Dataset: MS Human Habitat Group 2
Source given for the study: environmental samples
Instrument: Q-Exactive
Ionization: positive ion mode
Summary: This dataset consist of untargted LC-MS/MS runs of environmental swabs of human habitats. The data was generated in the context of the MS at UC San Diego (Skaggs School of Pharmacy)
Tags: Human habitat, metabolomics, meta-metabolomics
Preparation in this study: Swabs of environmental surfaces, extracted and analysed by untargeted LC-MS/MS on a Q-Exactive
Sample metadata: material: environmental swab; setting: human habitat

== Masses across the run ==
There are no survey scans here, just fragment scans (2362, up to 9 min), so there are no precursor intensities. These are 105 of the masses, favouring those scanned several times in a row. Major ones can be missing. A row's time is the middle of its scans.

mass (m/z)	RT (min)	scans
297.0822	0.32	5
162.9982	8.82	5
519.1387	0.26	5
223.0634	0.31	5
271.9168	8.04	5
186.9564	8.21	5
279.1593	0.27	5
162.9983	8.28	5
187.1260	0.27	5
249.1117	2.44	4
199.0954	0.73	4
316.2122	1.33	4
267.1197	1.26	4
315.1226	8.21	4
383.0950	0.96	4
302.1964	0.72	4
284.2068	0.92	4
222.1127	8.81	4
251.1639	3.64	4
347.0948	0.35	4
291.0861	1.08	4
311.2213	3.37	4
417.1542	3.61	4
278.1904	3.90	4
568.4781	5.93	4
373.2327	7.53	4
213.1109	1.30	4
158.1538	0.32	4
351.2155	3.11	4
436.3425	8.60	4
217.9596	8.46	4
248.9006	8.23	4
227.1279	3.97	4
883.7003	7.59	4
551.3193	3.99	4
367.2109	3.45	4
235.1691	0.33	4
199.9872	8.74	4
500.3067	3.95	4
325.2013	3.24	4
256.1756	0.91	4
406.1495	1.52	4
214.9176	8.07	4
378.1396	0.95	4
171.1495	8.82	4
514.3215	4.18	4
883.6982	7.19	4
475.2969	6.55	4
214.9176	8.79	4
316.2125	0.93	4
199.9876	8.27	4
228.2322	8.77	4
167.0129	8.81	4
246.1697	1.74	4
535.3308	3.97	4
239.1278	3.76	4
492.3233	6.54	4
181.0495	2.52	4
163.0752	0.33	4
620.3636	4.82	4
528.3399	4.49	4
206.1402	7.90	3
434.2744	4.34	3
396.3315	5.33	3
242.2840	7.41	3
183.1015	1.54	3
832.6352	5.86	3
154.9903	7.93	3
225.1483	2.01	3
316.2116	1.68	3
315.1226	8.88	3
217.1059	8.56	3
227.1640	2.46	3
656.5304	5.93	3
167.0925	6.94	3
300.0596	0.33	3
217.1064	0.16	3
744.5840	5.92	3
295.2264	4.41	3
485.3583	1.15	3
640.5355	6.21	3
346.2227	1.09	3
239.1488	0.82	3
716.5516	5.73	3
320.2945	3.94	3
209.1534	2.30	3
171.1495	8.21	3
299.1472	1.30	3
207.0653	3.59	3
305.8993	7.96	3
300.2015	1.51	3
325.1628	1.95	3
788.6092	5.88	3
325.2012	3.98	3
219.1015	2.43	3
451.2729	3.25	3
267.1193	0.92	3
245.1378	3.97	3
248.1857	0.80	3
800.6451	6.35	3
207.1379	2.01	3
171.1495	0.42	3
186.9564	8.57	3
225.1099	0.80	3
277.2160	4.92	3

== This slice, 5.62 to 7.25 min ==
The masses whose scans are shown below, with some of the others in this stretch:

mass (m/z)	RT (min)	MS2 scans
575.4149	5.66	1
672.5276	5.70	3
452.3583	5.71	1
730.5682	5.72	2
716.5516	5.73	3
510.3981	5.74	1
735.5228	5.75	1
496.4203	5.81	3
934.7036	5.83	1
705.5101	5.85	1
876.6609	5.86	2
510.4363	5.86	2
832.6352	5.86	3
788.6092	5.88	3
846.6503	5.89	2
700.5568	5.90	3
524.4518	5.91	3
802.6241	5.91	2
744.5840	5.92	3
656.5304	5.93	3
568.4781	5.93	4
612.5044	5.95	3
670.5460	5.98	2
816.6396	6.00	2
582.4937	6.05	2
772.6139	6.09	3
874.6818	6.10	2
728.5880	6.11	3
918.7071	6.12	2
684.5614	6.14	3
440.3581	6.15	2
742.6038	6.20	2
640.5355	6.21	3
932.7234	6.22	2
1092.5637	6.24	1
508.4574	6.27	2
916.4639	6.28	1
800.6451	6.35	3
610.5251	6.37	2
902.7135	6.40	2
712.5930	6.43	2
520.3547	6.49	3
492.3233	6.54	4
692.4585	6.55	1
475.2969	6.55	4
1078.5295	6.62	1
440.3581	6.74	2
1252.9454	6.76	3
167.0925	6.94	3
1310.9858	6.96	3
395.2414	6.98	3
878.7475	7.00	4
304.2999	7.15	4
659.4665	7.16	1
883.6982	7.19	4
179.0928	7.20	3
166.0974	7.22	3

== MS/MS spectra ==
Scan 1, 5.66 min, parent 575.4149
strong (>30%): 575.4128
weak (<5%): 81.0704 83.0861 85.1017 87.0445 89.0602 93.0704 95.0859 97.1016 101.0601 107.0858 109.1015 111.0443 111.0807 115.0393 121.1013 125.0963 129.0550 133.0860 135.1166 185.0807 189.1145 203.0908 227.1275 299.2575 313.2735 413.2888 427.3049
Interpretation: Tentative composition C29H60NaO9+. This ion alone may not settle the call. Confidence 0.62.
Peak assignments:
81.0704 C6H9+
83.0861 C6H11+
85.1017 C6H13+
87.0445 C4H7O2+
89.0602 C4H9O2+
93.0704 C7H9+
95.0859 C7H11+
97.1016 C7H13+
101.0601 C5H9O2+
107.0858 C8H11+
109.1015 C8H13+
111.0443 C6H7O2+
111.0807 C7H11O+
115.0393 C5H7O3+
121.1013 C9H13+
125.0963 C8H13O+
129.0550 C6H9O3+
133.0860 C6H13O3+
135.1166 C10H15+
185.0807 C9H13O4+
203.0908 C9H15O5+
227.1275 C12H19O4+
299.2575 C18H35O3+
313.2735 C19H37O3+
413.2888 C21H42NaO6+
427.3049 C22H44NaO6+
575.4128 precursor

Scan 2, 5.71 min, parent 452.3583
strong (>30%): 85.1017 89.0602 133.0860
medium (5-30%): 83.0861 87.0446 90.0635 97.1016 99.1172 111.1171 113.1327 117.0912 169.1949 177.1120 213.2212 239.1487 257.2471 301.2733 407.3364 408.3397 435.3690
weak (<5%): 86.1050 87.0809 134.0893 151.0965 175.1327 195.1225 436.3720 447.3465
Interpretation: C23H50NO7+; most likely C23H46O7 as [M+NH4]+. No structure assigned. Confidence 0.74.
Peak assignments:
83.0861 C6H11+
85.1017 C6H13+
87.0446 C4H7O2+
89.0602 C4H9O2+
97.1016 C7H13+
99.1172 C7H15+
111.1171 C8H15+
113.1327 C8H17+
117.0912 C6H13O2+
133.0860 C6H13O3+
151.0965 C6H15O4+
169.1949 C12H25+
177.1120 C8H17O4+
213.2212 C14H29O+
239.1487 C10H23O6+
257.2471 C16H33O2+
301.2733 C18H37O3+
407.3364 C22H47O6+

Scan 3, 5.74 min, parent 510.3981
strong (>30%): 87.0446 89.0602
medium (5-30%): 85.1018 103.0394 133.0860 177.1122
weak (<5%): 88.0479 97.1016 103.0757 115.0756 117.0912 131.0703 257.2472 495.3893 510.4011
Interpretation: [M+NH4]+ of C26H52O8; a weak lead is CCCCCCCCCCCCOCCOCCOCCOCCOCCOCCOC(C)=O or something close to it. Confidence 0.53.
Peak assignments:
85.1018 C6H13+
87.0446 C4H7O2+
89.0602 C4H9O2+
103.0394 C4H7O3+
133.0860 C6H13O3+
177.1122 C8H17O4+
510.4011 precursor

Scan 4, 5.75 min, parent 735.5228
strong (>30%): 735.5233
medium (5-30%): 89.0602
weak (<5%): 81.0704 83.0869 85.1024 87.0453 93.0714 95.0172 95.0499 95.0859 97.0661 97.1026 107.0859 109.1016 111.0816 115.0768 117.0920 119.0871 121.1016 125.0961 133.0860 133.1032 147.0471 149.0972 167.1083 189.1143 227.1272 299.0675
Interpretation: [M+Na]+ of C37H76O12; a weak lead is CCCCCCCCCCCCCCCOCCOCCOCCOCCOCCOCCOCCOCCOCCOCCOCCO or something close to it. This ion alone may not settle the call. Confidence 0.51.
Peak assignments:
81.0704 C6H9+
89.0602 C4H9O2+
95.0499 C6H7O+
95.0859 C7H11+
107.0859 C8H11+
109.1016 C8H13+
117.0920 C6H13O2+
121.1016 C9H13+
125.0961 C8H13O+
133.0860 C6H13O3+
149.0972 C10H13O+
227.1272 C12H19O4+
735.5233 precursor

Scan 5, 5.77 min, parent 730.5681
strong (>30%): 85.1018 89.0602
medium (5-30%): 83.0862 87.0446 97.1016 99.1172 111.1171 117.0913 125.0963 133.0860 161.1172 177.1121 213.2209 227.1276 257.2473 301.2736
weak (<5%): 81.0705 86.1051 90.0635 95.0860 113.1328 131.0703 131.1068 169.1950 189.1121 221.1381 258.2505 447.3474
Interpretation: Elutes with scan 4, and the two masses fit one molecule, C37H76O12, as [M+Na]+ there and [M+NH4]+ here. [M+NH4]+ of C37H76O12; a weak lead is CCCCCCCCCCCCCCCOCCOCCOCCOCCOCCOCCOCCOCCOCCOCCOCCO or something close to it. Confidence 0.51. Likely class: Organooxygen compounds.
Peak assignments:
83.0862 C6H11+
85.1018 C6H13+
87.0446 C4H7O2+
89.0602 C4H9O2+
97.1016 C7H13+
99.1172 C7H15+
111.1171 C8H15+
113.1328 C8H17+
117.0913 C6H13O2+
125.0963 C8H13O+
133.0860 C6H13O3+
161.1172 C8H17O3+
169.1950 C12H25+
177.1121 C8H17O4+
189.1121 C9H17O4+
213.2209 C14H29O+
227.1276 C12H19O4+
257.2473 C16H33O2+
301.2736 C18H37O3+
Ranked candidates for C37H76O12 [M+NH4]+:
CCCCCCCCCCCCCCCOCCOCCOCCOCCOCCOCCOCCOCCOCCOCCOCCO 41%
something else 59%

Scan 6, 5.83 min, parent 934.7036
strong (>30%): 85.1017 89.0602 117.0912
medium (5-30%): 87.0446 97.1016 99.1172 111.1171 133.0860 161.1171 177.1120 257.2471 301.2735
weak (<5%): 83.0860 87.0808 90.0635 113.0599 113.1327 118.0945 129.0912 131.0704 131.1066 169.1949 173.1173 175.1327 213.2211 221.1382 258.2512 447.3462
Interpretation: C47H100NO16+; most likely C47H96O16 as [M+NH4]+. No structure assigned. Confidence 0.81.
Peak assignments:
83.0860 C6H11+
85.1017 C6H13+
87.0446 C4H7O2+
89.0602 C4H9O2+
97.1016 C7H13+
99.1172 C7H15+
111.1171 C8H15+
113.1327 C8H17+
117.0912 C6H13O2+
129.0912 C7H13O2+
133.0860 C6H13O3+
161.1171 C8H17O3+
169.1949 C12H25+
177.1120 C8H17O4+
213.2211 C14H29O+
257.2471 C16H33O2+
301.2735 C18H37O3+

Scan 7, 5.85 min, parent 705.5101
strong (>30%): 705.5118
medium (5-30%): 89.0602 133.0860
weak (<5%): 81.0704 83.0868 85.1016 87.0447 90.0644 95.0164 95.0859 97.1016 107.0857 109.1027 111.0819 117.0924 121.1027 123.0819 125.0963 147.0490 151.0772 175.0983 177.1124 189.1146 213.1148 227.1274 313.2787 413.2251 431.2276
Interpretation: C36H74NaO11+; most likely C36H74O11 as [M+Na]+. No structure assigned. This ion alone may not settle the call. Confidence 0.89.
Peak assignments:
81.0704 C6H9+
85.1016 C6H13+
87.0447 C4H7O2+
89.0602 C4H9O2+
95.0859 C7H11+
97.1016 C7H13+
107.0857 C8H11+
125.0963 C8H13O+
133.0860 C6H13O3+
177.1124 C8H17O4+
227.1274 C12H19O4+
705.5118 precursor

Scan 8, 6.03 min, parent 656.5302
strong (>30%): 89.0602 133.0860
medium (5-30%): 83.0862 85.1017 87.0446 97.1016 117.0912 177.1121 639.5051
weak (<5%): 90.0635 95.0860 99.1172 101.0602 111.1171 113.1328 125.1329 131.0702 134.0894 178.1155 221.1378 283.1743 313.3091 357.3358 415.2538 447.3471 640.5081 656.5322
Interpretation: [M+NH4]+ of C34H70O10; a weak lead is CCCCCCCCCCCCCCCCOCCOCCOCCOCCOCCOCCOCCOCCOCCO or something close to it. Confidence 0.66.
Peak assignments:
83.0862 C6H11+
85.1017 C6H13+
87.0446 C4H7O2+
97.1016 C7H13+
111.1171 C8H15+
117.0912 C6H13O2+
313.3091 C20H41O2+
639.5051 C34H71O10+
656.5322 precursor

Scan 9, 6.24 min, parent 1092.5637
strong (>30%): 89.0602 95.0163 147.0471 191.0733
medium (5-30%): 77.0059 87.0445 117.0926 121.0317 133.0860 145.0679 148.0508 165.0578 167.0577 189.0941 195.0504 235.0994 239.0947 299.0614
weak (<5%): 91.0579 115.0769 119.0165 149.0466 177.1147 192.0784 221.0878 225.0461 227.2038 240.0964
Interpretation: Small ions: 133.0860 C6H13O3+, 89.0602 C4H9O2+, 87.0445 C4H7O2+.

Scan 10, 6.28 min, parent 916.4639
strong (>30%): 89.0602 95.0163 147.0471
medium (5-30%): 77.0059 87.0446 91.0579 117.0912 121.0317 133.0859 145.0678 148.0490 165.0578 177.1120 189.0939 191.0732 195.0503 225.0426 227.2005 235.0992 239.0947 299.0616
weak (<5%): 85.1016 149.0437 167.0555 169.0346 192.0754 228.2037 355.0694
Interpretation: Small ions: 133.0859 C6H13O3+, 117.0912 C6H13O2+, 89.0602 C4H9O2+, 87.0446 C4H7O2+.

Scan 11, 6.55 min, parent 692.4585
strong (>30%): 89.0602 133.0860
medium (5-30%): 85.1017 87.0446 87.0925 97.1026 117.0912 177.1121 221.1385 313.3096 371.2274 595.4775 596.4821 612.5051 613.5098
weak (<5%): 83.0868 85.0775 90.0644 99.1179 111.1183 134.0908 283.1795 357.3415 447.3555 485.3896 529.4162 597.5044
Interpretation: Tentative composition C35H66NO12+. This spectrum alone may not be enough to confirm it. Confidence 0.58.
Peak assignments:
85.1017 C6H13+
87.0446 C4H7O2+
89.0602 C4H9O2+
117.0912 C6H13O2+
133.0860 C6H13O3+
177.1121 C8H17O4+
221.1385 C10H21O5+
313.3096 C20H41O2+
371.2274 C16H35O9+
Ranked candidates for C35H62O12 [M+NH4]+:
CCCCCCCCc1ccc(OCCOCCOCCOCCOCCOCCOCCOCCOCCOCCC(=O)O)cc1 10%
CCCCCCCCc1ccc(OCCOCCOCCOCCOCCOCCOCCOCCOCCOCC(=O)OC)cc1 3%
something else 87%

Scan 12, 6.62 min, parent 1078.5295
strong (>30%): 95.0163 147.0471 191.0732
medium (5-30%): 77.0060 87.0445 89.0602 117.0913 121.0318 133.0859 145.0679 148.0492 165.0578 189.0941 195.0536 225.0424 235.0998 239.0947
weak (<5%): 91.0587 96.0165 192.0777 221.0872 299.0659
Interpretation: Small ions: 133.0859 C6H13O3+, 117.0913 C6H13O2+, 89.0602 C4H9O2+, 87.0445 C4H7O2+.

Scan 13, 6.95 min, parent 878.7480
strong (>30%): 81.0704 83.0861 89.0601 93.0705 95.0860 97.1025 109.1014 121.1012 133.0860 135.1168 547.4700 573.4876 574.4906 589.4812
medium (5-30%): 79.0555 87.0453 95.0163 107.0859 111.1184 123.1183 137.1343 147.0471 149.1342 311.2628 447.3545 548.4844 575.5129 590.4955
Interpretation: Small ions: 135.1168 C10H15+, 133.0860 C6H13O3+, 121.1012 C9H13+, 109.1014 C8H13+, 107.0859 C8H11+, 95.0860 C7H11+, 93.0705 C7H9+, 89.0601 C4H9O2+, 83.0861 C6H11+, 81.0704 C6H9+.

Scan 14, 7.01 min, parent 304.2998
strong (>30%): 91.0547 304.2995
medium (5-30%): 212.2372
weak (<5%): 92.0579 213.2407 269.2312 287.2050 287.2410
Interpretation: [M]+ of C21H38N; probably Benzododecinium, CCCCCCCCCCCC[N+](C)(C)Cc1ccccc1 or a near isomer. A better scan would help confirm this. Confidence 0.90.
Peak assignments:
91.0547 C7H7+
212.2372 C14H30N+
304.2995 precursor

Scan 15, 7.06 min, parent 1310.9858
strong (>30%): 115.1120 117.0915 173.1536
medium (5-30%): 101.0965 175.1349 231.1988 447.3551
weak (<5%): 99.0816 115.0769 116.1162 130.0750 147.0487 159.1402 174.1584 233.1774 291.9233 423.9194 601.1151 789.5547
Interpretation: Small ions: 117.0915 C6H13O2+, 115.1120 C7H15O+, 101.0965 C6H13O+.

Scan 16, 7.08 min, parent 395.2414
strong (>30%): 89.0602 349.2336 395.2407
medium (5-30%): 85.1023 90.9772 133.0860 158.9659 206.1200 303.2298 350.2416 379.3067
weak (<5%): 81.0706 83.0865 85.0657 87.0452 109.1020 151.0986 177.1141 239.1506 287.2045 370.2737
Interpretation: Tentative composition C20H36NaO6+. A better scan would help confirm this. Confidence 0.68.
Peak assignments:
81.0706 C6H9+
83.0865 C6H11+
85.0657 C5H9O+
89.0602 C4H9O2+
109.1020 C8H13+
133.0860 C6H13O3+
303.2298 C18H32NaO2+
349.2336 C19H34NaO4+
395.2407 precursor

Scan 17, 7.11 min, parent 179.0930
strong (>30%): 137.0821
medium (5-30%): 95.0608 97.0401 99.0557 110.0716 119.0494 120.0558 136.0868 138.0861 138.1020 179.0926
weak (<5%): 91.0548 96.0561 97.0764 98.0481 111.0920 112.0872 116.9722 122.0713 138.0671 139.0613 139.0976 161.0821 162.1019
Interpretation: C8H11N4O+; most likely C8H10N4O as [M+H]+. No structure assigned. Confidence 0.83.
Peak assignments:
95.0608 C5H7N2+
96.0561 C4H6N3+
97.0401 C4H5N2O+
97.0764 C5H9N2+
99.0557 C4H7N2O+
110.0716 C5H8N3+
120.0558 C6H6N3+
136.0868 C7H10N3+
137.0821 C6H9N4+
179.0926 precursor

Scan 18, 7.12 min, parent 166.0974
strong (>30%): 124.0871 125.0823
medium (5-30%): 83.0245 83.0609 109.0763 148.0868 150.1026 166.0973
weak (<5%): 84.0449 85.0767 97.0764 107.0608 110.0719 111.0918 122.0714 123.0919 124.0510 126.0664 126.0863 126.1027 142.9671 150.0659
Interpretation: C8H12N3O+; most likely C8H11N3O as [M+H]+. No structure assigned. Confidence 0.87.
Peak assignments:
83.0245 C3H3N2O+
83.0609 C4H7N2+
109.0763 C6H9N2+
122.0714 C6H8N3+
124.0871 C6H10N3+
148.0868 C8H10N3+
166.0973 precursor
Ranked candidates for C8H11N3O [M+H]+:
N-(2,5-dimethylpyrimidin-4-yl)acetamide, CC(=O)Nc1nc(C)ncc1C (in silico) 9%
CC(=O)Nc1cnc(C)nc1C (in silico) 4%
CC(=O)Nc1nc(C)cnc1C (in silico) 4%
something else 83%

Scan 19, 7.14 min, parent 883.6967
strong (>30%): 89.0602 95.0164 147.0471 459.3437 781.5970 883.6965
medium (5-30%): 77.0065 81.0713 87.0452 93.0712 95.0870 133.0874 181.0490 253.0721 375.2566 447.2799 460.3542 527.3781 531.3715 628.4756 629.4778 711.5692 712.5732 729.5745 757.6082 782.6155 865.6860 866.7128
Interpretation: Losses from the precursor: H2O to 865.6860. Small ions: 89.0602 C4H9O2+.

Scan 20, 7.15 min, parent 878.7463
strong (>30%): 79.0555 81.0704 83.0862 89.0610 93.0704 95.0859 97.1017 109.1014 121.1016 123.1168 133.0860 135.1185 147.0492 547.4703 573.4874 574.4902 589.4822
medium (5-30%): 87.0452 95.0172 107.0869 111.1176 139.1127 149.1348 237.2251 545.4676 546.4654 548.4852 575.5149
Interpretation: Small ions: 133.0860 C6H13O3+, 123.1168 C9H15+, 121.1016 C9H13+, 111.1176 C8H15+, 109.1014 C8H13+, 97.1017 C7H13+, 95.0859 C7H11+, 93.0704 C7H9+, 83.0862 C6H11+, 81.0704 C6H9+.

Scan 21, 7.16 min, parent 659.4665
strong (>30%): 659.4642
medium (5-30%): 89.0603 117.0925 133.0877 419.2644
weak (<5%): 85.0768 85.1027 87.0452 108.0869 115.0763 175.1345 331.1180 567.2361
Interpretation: Small ions: 89.0603 C4H9O2+, 85.0768 C4H9N2+.

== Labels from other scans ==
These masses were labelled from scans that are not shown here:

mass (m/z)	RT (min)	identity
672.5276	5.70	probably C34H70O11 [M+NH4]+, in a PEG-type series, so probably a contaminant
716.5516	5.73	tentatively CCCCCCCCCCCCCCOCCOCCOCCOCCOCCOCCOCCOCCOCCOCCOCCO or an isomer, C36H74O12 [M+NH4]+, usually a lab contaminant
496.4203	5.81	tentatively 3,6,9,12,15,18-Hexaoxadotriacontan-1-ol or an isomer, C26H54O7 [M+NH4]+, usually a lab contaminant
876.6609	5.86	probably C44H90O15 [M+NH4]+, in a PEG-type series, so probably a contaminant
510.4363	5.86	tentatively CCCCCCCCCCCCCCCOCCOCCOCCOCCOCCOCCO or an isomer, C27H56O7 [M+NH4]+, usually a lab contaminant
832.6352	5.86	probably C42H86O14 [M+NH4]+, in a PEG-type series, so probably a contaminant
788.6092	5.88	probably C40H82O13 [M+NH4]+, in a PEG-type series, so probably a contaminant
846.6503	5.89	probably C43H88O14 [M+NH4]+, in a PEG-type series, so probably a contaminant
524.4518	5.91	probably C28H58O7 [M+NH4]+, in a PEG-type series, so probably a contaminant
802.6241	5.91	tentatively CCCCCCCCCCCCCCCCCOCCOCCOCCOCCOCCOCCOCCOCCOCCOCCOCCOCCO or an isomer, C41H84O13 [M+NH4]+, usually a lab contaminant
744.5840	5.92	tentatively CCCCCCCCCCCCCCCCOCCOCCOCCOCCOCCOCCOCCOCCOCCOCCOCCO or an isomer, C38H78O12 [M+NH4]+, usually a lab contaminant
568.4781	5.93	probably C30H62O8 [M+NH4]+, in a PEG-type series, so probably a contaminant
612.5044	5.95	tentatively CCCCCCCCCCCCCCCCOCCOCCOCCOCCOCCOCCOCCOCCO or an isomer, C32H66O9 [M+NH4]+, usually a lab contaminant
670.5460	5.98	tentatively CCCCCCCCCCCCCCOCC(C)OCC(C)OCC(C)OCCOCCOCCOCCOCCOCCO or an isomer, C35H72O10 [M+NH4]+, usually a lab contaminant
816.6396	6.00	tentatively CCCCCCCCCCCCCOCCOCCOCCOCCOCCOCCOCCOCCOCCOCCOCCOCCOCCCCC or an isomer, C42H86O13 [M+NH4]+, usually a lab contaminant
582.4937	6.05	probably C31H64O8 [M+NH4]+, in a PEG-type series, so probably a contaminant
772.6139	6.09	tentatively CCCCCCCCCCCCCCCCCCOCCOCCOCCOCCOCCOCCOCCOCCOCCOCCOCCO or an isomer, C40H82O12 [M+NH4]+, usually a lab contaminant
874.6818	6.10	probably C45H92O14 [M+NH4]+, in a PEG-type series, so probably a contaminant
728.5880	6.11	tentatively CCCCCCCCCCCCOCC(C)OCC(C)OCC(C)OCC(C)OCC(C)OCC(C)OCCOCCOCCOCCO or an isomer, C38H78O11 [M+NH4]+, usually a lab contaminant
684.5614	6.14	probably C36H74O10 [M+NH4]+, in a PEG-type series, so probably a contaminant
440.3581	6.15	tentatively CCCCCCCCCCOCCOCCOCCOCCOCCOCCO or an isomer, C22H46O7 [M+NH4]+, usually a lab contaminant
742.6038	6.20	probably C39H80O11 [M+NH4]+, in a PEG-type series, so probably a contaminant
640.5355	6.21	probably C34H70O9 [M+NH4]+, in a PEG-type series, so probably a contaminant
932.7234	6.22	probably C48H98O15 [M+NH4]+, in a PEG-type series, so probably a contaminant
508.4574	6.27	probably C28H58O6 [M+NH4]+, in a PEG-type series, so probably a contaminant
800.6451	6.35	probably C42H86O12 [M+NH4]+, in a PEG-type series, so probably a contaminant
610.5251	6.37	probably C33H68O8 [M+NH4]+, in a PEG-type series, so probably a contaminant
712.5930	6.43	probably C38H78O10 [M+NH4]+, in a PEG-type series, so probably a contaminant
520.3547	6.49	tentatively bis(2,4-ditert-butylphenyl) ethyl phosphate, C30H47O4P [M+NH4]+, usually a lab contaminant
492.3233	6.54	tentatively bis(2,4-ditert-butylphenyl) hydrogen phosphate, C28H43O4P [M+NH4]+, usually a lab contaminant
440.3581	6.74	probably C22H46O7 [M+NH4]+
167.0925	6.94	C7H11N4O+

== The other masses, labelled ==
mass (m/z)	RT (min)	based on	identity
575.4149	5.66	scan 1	tentatively C29H60NaO9+
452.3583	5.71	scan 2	probably C23H46O7 [M+NH4]+
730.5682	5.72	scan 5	tentatively CCCCCCCCCCCCCCCOCCOCCOCCOCCOCCOCCOCCOCCOCCOCCOCCO or an isomer, C37H76O12 [M+NH4]+, usually a lab contaminant
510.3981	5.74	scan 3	tentatively CCCCCCCCCCCCOCCOCCOCCOCCOCCOCCOC(C)=O or an isomer, C26H52O8 [M+NH4]+, usually a lab contaminant
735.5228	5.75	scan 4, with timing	probably [M+Na]+ of the molecule that gives 730.5682 (C37H76O12), usually a lab contaminant
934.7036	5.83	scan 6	probably C47H96O16 [M+NH4]+, in a PEG-type series, so probably a contaminant
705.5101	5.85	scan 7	probably C36H74O11 [M+Na]+
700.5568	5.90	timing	probably [M+NH4]+ of the molecule that gives 705.5101 (C36H74O11)
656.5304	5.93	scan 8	tentatively CCCCCCCCCCCCCCCCOCCOCCOCCOCCOCCOCCOCCOCCOCCO or an isomer, C34H70O10 [M+NH4]+, usually a lab contaminant
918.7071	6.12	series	probably a PEG-type polymer or detergent, in a series 44.026 Da apart in neutral mass
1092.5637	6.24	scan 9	not assigned
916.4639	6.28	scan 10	not assigned
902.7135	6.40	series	probably a PEG-type polymer or detergent, in a series 44.026 Da apart in neutral mass
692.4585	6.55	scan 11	tentatively C35H66NO12+
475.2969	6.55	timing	probably [M+H]+ of the molecule that gives 492.3233 (C28H43O4P), usually a lab contaminant
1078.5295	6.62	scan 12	not assigned
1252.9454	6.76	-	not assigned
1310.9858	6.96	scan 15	not assigned
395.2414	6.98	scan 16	tentatively C20H36NaO6+
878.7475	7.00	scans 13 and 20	not assigned
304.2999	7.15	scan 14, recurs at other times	likely Benzododecinium or an isomer, C21H38N [M]+, usually a lab contaminant (perhaps background, or a peak's tail)
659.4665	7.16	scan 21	not assigned
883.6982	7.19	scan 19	not assigned
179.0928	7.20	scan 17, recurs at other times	probably C8H10N4O [M+H]+ (perhaps background, or a peak's tail)
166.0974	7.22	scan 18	probably C8H11N3O [M+H]+

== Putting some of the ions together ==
- At 5.72 min, 2 masses probably come from one molecule, tentatively CCCCCCCCCCCCCCCOCCOCCOCCOCCOCCOCCOCCOCCOCCOCCOCCO or an isomer (C37H76O12), usually a lab contaminant: 730.5682 [M+NH4]+ and 735.5228 [M+Na]+.
- At 5.85 min, 2 masses probably come from one molecule, C36H74O11: 705.5101 [M+Na]+ and 700.5568 [M+NH4]+.
- At 6.54 min, 2 masses probably come from one molecule, tentatively bis(2,4-ditert-butylphenyl) hydrogen phosphate (C28H43O4P), usually a lab contaminant: 492.3233 [M+NH4]+ and 475.2969 [M+H]+.